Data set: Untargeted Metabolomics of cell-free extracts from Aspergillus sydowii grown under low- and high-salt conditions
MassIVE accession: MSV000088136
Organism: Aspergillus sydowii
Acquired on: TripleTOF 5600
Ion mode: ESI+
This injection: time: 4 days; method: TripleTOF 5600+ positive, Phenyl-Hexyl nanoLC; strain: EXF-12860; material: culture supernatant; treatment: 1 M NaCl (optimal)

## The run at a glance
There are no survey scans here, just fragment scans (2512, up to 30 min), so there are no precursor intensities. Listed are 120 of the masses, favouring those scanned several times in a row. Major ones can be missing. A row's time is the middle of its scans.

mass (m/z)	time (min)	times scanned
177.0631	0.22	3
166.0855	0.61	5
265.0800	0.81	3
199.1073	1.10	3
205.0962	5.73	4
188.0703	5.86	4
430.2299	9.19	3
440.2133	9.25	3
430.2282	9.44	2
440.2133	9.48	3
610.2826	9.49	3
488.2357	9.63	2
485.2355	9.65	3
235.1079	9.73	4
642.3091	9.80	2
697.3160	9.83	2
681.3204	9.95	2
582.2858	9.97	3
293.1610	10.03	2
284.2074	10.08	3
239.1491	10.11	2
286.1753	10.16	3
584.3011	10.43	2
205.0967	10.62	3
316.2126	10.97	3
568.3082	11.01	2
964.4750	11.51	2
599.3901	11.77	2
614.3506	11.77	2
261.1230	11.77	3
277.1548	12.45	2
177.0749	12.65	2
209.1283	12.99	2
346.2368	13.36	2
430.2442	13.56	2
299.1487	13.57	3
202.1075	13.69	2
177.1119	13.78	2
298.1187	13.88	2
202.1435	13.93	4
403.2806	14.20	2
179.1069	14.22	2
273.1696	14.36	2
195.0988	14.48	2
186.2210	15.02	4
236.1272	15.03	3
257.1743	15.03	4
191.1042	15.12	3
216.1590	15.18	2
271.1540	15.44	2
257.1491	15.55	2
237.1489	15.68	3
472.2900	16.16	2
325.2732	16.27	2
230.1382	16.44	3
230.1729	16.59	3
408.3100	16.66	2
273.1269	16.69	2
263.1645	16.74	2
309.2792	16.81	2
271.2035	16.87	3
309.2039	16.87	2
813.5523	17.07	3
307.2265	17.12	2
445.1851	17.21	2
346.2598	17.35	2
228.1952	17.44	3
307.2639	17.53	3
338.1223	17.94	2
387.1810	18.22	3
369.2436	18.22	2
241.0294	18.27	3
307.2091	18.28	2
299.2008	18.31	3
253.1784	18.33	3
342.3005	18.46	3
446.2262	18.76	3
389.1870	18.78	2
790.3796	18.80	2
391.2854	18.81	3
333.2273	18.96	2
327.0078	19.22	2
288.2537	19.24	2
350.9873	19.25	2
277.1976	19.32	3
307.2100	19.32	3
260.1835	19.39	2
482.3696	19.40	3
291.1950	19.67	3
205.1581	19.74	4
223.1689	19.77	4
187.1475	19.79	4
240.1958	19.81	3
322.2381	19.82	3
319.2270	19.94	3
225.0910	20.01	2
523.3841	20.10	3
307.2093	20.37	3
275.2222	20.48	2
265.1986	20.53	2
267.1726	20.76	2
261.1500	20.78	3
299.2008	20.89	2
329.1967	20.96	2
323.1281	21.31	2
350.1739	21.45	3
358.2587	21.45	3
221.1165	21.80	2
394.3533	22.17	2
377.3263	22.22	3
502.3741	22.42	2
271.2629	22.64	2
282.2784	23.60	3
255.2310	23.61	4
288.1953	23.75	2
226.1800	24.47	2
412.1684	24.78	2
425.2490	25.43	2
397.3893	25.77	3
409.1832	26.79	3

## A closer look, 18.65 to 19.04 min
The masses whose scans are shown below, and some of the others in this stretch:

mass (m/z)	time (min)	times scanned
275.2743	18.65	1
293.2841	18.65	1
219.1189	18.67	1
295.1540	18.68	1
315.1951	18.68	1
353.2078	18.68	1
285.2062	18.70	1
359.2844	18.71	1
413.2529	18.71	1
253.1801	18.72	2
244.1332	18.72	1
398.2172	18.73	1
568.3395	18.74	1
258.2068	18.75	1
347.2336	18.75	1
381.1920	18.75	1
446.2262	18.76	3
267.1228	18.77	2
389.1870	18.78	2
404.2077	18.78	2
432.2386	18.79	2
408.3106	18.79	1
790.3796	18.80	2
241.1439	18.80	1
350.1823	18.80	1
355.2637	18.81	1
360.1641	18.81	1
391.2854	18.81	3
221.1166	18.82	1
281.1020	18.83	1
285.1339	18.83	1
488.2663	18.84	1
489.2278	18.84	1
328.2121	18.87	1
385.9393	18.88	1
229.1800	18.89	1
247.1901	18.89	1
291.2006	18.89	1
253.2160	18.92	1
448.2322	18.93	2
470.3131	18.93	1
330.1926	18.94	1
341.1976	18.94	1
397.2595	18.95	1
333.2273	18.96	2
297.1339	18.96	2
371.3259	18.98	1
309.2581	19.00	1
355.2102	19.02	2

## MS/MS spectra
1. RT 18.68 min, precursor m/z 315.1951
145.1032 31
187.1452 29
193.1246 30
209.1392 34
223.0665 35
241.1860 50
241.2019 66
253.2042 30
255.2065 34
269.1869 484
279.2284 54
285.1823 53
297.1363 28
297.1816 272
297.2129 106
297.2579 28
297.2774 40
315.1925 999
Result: Best ion formula, uncertain: C20H27O3+.

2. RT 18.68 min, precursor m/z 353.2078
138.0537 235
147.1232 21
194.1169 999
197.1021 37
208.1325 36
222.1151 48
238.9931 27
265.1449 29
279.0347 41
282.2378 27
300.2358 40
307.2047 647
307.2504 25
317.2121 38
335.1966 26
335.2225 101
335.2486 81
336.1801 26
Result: Best ion formula, uncertain: C18H29N2O5+.
Annotated peaks:
  138.0537 = C7H8NO2+
  194.1169 = C11H16NO2+ (C7H13NO3 lost)
  307.2047 = C17H27N2O3+ (CH2O2 lost)

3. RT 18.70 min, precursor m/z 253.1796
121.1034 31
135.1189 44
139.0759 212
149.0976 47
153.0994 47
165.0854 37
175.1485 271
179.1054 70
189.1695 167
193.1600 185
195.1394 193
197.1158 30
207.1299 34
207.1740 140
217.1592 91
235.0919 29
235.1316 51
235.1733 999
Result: Likely formula C15H24O3 ([M+H]+, ion C15H25O3+).

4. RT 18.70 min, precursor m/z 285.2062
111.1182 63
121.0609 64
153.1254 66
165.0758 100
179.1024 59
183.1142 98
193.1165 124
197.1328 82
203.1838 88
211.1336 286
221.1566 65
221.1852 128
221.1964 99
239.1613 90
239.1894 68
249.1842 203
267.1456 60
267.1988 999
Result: Likely formula C16H28O4 ([M+H]+, ion C16H29O4+).

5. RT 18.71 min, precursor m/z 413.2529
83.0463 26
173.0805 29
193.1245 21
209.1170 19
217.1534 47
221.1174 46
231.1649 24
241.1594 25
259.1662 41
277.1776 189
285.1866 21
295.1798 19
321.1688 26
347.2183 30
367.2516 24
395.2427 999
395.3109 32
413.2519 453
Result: Precursor loses H2O to 395.2427. Ranked ion formulas (unconfirmed): C23H33N4O3+ 0.17. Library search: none.

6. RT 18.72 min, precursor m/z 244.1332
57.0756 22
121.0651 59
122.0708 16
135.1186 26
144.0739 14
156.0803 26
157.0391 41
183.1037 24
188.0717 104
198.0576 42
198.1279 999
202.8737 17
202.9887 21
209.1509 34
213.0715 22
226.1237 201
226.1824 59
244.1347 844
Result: The ion is C15H18NO2+.
Annotated peaks:
  121.0651 = C8H9O+ (C7H9NO lost)
  188.0717 = C11H10NO2+ (C4H8 lost)
  198.1279 = C14H16N+ (CH2O2 lost)
  226.1237 = C15H16NO+ (H2O lost)
  244.1347 = precursor

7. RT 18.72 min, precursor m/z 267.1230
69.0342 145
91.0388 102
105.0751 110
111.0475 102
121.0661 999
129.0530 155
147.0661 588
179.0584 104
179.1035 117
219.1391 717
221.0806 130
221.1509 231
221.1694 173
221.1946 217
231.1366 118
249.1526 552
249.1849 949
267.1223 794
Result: Best ion formula, uncertain: C14H19O5+. A better scan would help confirm this.

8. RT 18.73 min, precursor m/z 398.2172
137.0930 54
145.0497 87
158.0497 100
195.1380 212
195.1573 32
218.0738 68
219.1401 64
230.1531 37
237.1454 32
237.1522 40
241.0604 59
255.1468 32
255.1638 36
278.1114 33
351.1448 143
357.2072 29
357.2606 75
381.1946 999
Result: Best ion formula, uncertain: C20H32NO7+.
Annotated peaks:
  145.0497 = C6H9O4+
  195.1380 = C12H19O2+
  219.1401 = C14H19O2+ (C6H13NO5 lost)
  381.1946 = C20H29O7+ (NH3 lost)

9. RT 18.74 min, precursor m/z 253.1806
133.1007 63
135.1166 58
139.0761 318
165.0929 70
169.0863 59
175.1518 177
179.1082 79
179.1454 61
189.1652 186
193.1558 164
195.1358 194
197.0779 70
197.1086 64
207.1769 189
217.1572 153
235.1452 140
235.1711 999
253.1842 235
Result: Likely formula C15H24O3 ([M+H]+, ion C15H25O3+).
Annotated peaks:
  133.1007 = C10H13+ (C5H12O3 lost)
  135.1166 = C10H15+ (C5H10O3 lost)
  139.0761 = C8H11O2+ (C7H14O lost)
  165.0929 = C10H13O2+ (C5H12O lost)
  169.0863 = C9H13O3+ (C6H12 lost)
  179.1082 = C11H15O2+ (C4H10O lost)
  189.1652 = C14H21+ (CH2O2 + H2O lost)
  217.1572 = C15H21O+ (2 H2O lost)
  235.1711 = C15H23O2+ (H2O lost)

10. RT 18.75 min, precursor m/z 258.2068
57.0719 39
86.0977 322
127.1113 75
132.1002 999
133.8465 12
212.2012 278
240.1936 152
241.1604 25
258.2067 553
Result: Best ion formula, uncertain: C14H28NO3+. A better scan would help confirm this.

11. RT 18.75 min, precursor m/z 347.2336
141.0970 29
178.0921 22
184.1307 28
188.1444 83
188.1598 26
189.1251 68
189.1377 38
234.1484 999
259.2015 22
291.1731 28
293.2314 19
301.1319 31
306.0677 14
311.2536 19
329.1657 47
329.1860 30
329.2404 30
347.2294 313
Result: Best ion formula, uncertain: C20H31N2O3+.
Annotated peaks:
  188.1444 = C13H18N+ (C7H13NO3 lost)
  189.1251 = C8H17N2O3+ (C12H14 lost)
  234.1484 = C14H20NO2+ (C6H11NO lost)
  347.2294 = precursor

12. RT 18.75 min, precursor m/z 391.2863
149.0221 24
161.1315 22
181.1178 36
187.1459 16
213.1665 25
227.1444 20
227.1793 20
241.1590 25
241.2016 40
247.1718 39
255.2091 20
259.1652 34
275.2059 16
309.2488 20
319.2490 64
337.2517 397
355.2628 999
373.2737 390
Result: The ion is C24H39O4+.
Annotated peaks:
  337.2517 = C24H33O+ (3 H2O lost)
  355.2628 = C24H35O2+ (2 H2O lost)
  373.2737 = C24H37O3+ (H2O lost)

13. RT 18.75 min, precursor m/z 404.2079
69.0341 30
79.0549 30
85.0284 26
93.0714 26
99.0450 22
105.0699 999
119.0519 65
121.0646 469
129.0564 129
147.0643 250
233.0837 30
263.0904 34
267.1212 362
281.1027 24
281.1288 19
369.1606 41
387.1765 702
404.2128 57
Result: Likely formula C22H26O6 ([M+NH4]+, ion C22H30NO6+).
Possible structures for C22H26O6 [M+NH4]+ (probability):
  47% Cc1ccc(C2OC3COC(c4ccc(C)cc4)OC3C(C(O)CO)O2)cc1
  6% Cc1cccc(C2OC3COC(c4cccc(C)c4)OC3C(C(O)CO)O2)c1
  5% Cc1ccccc1C1OC2COC(c3ccccc3C)OC2C(C(O)CO)O1
  4% Cc1ccc(C2OCC(C3OC(c4ccc(C)cc4)OC3C(O)CO)O2)cc1
  38% other
Annotated peaks:
  105.0699 = C8H9+
  121.0646 = C8H9O+
  129.0564 = C6H9O3+
  147.0643 = C6H11O4+
  267.1212 = C14H19O5+ (C8H11NO lost)

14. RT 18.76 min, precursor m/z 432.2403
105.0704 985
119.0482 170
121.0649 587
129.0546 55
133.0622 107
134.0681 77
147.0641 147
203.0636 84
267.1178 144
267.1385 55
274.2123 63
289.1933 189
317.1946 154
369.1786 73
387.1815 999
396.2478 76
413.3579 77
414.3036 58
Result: Precursor loses C2H7N to 387.1815. Small ions: 105.0704 C8H9+. No confident formula. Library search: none.

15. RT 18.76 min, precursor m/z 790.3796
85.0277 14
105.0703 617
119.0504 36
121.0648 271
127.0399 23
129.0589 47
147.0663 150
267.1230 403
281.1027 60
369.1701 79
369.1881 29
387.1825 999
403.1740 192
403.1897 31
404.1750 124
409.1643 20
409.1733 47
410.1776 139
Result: Elutes with scan 13, and the two masses fit one molecule, C22H26O6, as [M+NH4]+ there and [2M+NH4]+ here. That would make the ion C44H56NO12+.
Annotated peaks:
  105.0703 = C8H9+
  121.0648 = C8H9O+
  147.0663 = C6H11O4+
  267.1230 = C14H19O5+
  281.1027 = C14H17O6+
  369.1701 = C22H25O5+
  387.1825 = C22H27O6+
  403.1740 = C22H27O7+
  409.1733 = C17H29O11+

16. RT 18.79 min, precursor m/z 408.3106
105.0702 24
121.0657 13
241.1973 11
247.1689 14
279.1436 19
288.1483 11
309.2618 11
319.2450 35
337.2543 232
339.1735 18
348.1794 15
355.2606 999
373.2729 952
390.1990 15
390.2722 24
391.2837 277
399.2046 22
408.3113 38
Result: C24H38O4, [M+NH4]+: 12-Ketolithocholic acid or an isomer (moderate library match). C1CC2(C)C(CCC3C2CC(=O)C2(C)C(C(C)CCC(=O)O)CCC32)CC1O.
Annotated peaks:
  337.2543 = C24H33O+
  355.2606 = C24H35O2+ (2 H2O + NH3 lost)
  373.2729 = C24H37O3+ (H2O + NH3 lost)
  391.2837 = C24H39O4+ (NH3 lost)
  408.3113 = precursor

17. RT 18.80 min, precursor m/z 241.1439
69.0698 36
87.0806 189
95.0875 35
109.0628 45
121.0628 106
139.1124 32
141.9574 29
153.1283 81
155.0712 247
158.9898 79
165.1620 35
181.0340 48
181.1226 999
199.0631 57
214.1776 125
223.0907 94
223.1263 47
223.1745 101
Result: Best ion formula, uncertain: C13H21O4+. A better scan would help confirm this.
Annotated peaks:
  87.0806 = C5H11O+ (C8H10O3 lost)
  153.1283 = C10H17O+ (C3H4O3 lost)
  155.0712 = C8H11O3+ (C5H10O lost)
  181.1226 = C11H17O2+ (C2H4O2 lost)

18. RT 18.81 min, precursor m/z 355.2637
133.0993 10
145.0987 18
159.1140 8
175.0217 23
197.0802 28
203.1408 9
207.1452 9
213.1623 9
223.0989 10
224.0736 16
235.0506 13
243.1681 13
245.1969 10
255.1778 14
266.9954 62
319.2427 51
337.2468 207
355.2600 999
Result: Comes out with scan 16, and together they fit one molecule, C24H38O4, as [M+NH4]+ there and [M+H-2H2O]+ here. The ion is then C24H35O2+.

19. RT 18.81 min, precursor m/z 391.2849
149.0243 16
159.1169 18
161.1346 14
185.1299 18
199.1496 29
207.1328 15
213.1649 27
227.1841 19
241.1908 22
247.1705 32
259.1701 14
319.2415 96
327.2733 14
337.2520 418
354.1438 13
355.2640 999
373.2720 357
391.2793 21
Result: Comes out with scan 16, and the two masses fit one molecule, C24H38O4, as [M+NH4]+ there and [M+H]+ here. That would make the ion C24H39O4+.
Annotated peaks:
  319.2415 = C24H31+
  337.2520 = C24H33O+ (3 H2O lost)
  355.2640 = C24H35O2+ (2 H2O lost)
  373.2720 = C24H37O3+ (H2O lost)

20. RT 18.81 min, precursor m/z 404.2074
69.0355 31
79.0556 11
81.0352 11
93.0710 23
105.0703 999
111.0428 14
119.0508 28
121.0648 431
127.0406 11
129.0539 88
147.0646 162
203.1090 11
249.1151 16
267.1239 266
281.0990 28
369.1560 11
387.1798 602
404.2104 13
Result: Likely formula C22H26O6 ([M+NH4]+, ion C22H30NO6+).
Possible structures for C22H26O6 [M+NH4]+ (probability):
  47% Cc1ccc(C2OC3COC(c4ccc(C)cc4)OC3C(C(O)CO)O2)cc1
  6% Cc1cccc(C2OC3COC(c4cccc(C)c4)OC3C(C(O)CO)O2)c1
  5% Cc1ccccc1C1OC2COC(c3ccccc3C)OC2C(C(O)CO)O1
  4% Cc1ccc(C2OCC(C3OC(c4ccc(C)cc4)OC3C(O)CO)O2)cc1
  38% other
Annotated peaks:
  105.0703 = C8H9+
  121.0648 = C8H9O+
  129.0539 = C6H9O3+
  147.0646 = C6H11O4+
  267.1239 = C14H19O5+ (C8H11NO lost)
  387.1798 = C22H27O6+ (NH3 lost)
  404.2104 = precursor

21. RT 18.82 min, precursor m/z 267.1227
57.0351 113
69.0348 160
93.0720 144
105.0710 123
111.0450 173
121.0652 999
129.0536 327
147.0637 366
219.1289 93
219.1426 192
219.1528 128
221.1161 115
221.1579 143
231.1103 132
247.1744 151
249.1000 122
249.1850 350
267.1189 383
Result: Likely formula C14H18O5 ([M+H]+, ion C14H19O5+). A better scan would help confirm this.
Annotated peaks:
  57.0351 = C3H5O+
  69.0348 = C4H5O+ (C10H14O4 lost)
  105.0710 = C8H9+ (C6H10O5 lost)
  111.0450 = C6H7O2+ (C8H12O3 lost)
  121.0652 = C8H9O+ (C6H10O4 lost)
  129.0536 = C6H9O3+ (C8H10O2 lost)
  147.0637 = C6H11O4+ (C8H8O lost)
  221.1161 = C13H17O3+ (CH2O2 lost)

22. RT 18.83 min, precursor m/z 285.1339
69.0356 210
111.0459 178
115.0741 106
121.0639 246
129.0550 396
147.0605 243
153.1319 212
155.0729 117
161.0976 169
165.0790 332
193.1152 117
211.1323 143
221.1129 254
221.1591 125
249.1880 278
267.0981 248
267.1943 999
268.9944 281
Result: Precursor loses C2H2O3 to 211.1323. No confident formula. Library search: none.

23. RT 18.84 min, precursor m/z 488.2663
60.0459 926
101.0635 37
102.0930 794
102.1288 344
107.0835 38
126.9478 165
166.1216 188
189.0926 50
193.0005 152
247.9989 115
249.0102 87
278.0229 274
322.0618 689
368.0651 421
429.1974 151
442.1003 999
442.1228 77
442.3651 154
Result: Small ions: 102.1288 C6H16N+, 102.0930 C5H12NO+, 60.0459 C2H6NO+. No confident formula. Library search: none.

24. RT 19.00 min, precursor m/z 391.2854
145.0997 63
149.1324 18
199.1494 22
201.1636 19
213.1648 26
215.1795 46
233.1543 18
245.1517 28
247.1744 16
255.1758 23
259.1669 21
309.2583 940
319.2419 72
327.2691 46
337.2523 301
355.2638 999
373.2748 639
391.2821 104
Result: This mass peaks at the same time as that of scan 16, and the two masses fit one molecule, C24H38O4, as [M+NH4]+ there and [M+H]+ here. C24H38O4, seen as [M+H]+. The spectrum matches 12-Ketolithocholic acid, CC(CCC(=O)O)C1CCC2C3CCC4CC(O)CCC4(C)C3CC(=O)C12C (MSI level 2).
Annotated peaks:
  149.1324 = C11H17+
  199.1494 = C15H19+ (C9H20O4 lost)
  201.1636 = C15H21+ (C9H18O4 lost)
  213.1648 = C16H21+ (C8H18O4 lost)
  215.1795 = C16H23+ (C8H16O4 lost)
  233.1543 = C15H21O2+ (C9H18O2 lost)
  245.1517 = C16H21O2+ (C8H18O2 lost)
  259.1669 = C17H23O2+ (C7H16O2 lost)
  309.2583 = C23H33+
  319.2419 = C24H31+
  327.2691 = C23H35O+ (CH2O2 + H2O lost)
  337.2523 = C24H33O+ (3 H2O lost)
  355.2638 = C24H35O2+ (2 H2O lost)
  373.2748 = C24H37O3+ (H2O lost)
  391.2821 = precursor

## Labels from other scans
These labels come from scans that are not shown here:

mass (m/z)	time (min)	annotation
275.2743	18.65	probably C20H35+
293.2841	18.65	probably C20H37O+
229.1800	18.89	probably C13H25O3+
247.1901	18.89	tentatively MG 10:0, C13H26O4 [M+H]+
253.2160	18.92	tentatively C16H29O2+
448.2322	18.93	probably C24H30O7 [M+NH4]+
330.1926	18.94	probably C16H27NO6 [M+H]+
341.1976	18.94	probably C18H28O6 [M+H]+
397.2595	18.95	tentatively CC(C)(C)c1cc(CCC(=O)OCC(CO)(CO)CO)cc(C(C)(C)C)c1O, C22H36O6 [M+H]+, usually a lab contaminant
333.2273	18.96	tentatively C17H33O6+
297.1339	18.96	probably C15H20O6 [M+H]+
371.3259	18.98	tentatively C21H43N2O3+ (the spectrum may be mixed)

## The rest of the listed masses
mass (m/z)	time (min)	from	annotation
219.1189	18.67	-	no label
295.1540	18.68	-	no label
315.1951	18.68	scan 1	tentatively C20H27O3+
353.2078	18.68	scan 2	tentatively C18H29N2O5+
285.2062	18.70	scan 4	probably C16H28O4 [M+H]+
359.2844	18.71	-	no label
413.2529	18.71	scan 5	no label
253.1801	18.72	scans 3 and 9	probably C15H24O3 [M+H]+
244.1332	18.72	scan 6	C15H18NO2+
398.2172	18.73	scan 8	tentatively C20H32NO7+
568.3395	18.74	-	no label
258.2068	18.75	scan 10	tentatively C14H28NO3+
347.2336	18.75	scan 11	tentatively C20H31N2O3+
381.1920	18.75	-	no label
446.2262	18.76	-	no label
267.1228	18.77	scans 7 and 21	probably C14H18O5 [M+H]+
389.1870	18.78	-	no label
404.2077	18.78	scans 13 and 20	probably C22H26O6 [M+NH4]+
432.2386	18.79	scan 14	no label
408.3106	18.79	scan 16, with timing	probably [M+NH4]+ of the molecule that gives 391.2854 (putatively 12-Ketolithocholic acid)
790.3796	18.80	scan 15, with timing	probably [2M+NH4]+ of the molecule that gives 404.2077 (C22H26O6)
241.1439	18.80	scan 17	tentatively C13H21O4+
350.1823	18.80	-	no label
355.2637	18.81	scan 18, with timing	probably [M+H-2H2O]+ of the molecule that gives 391.2854 (putatively 12-Ketolithocholic acid)
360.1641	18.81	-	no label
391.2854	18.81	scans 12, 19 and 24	putatively 12-Ketolithocholic acid, C24H38O4 [M+H]+
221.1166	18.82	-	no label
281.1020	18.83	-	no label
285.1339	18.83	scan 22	no label
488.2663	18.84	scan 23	no label
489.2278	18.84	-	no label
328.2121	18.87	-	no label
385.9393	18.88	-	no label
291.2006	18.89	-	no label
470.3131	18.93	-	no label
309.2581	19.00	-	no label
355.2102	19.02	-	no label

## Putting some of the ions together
- At 18.78 min, 2 masses probably come from one molecule, C22H26O6: 404.2077 [M+NH4]+ and 790.3796 [2M+NH4]+.
- At 18.81 min, 3 masses probably come from one molecule, putatively 12-Ketolithocholic acid (C24H38O4): 391.2854 [M+H]+, 408.3106 [M+NH4]+ and 355.2637 [M+H-2H2O]+.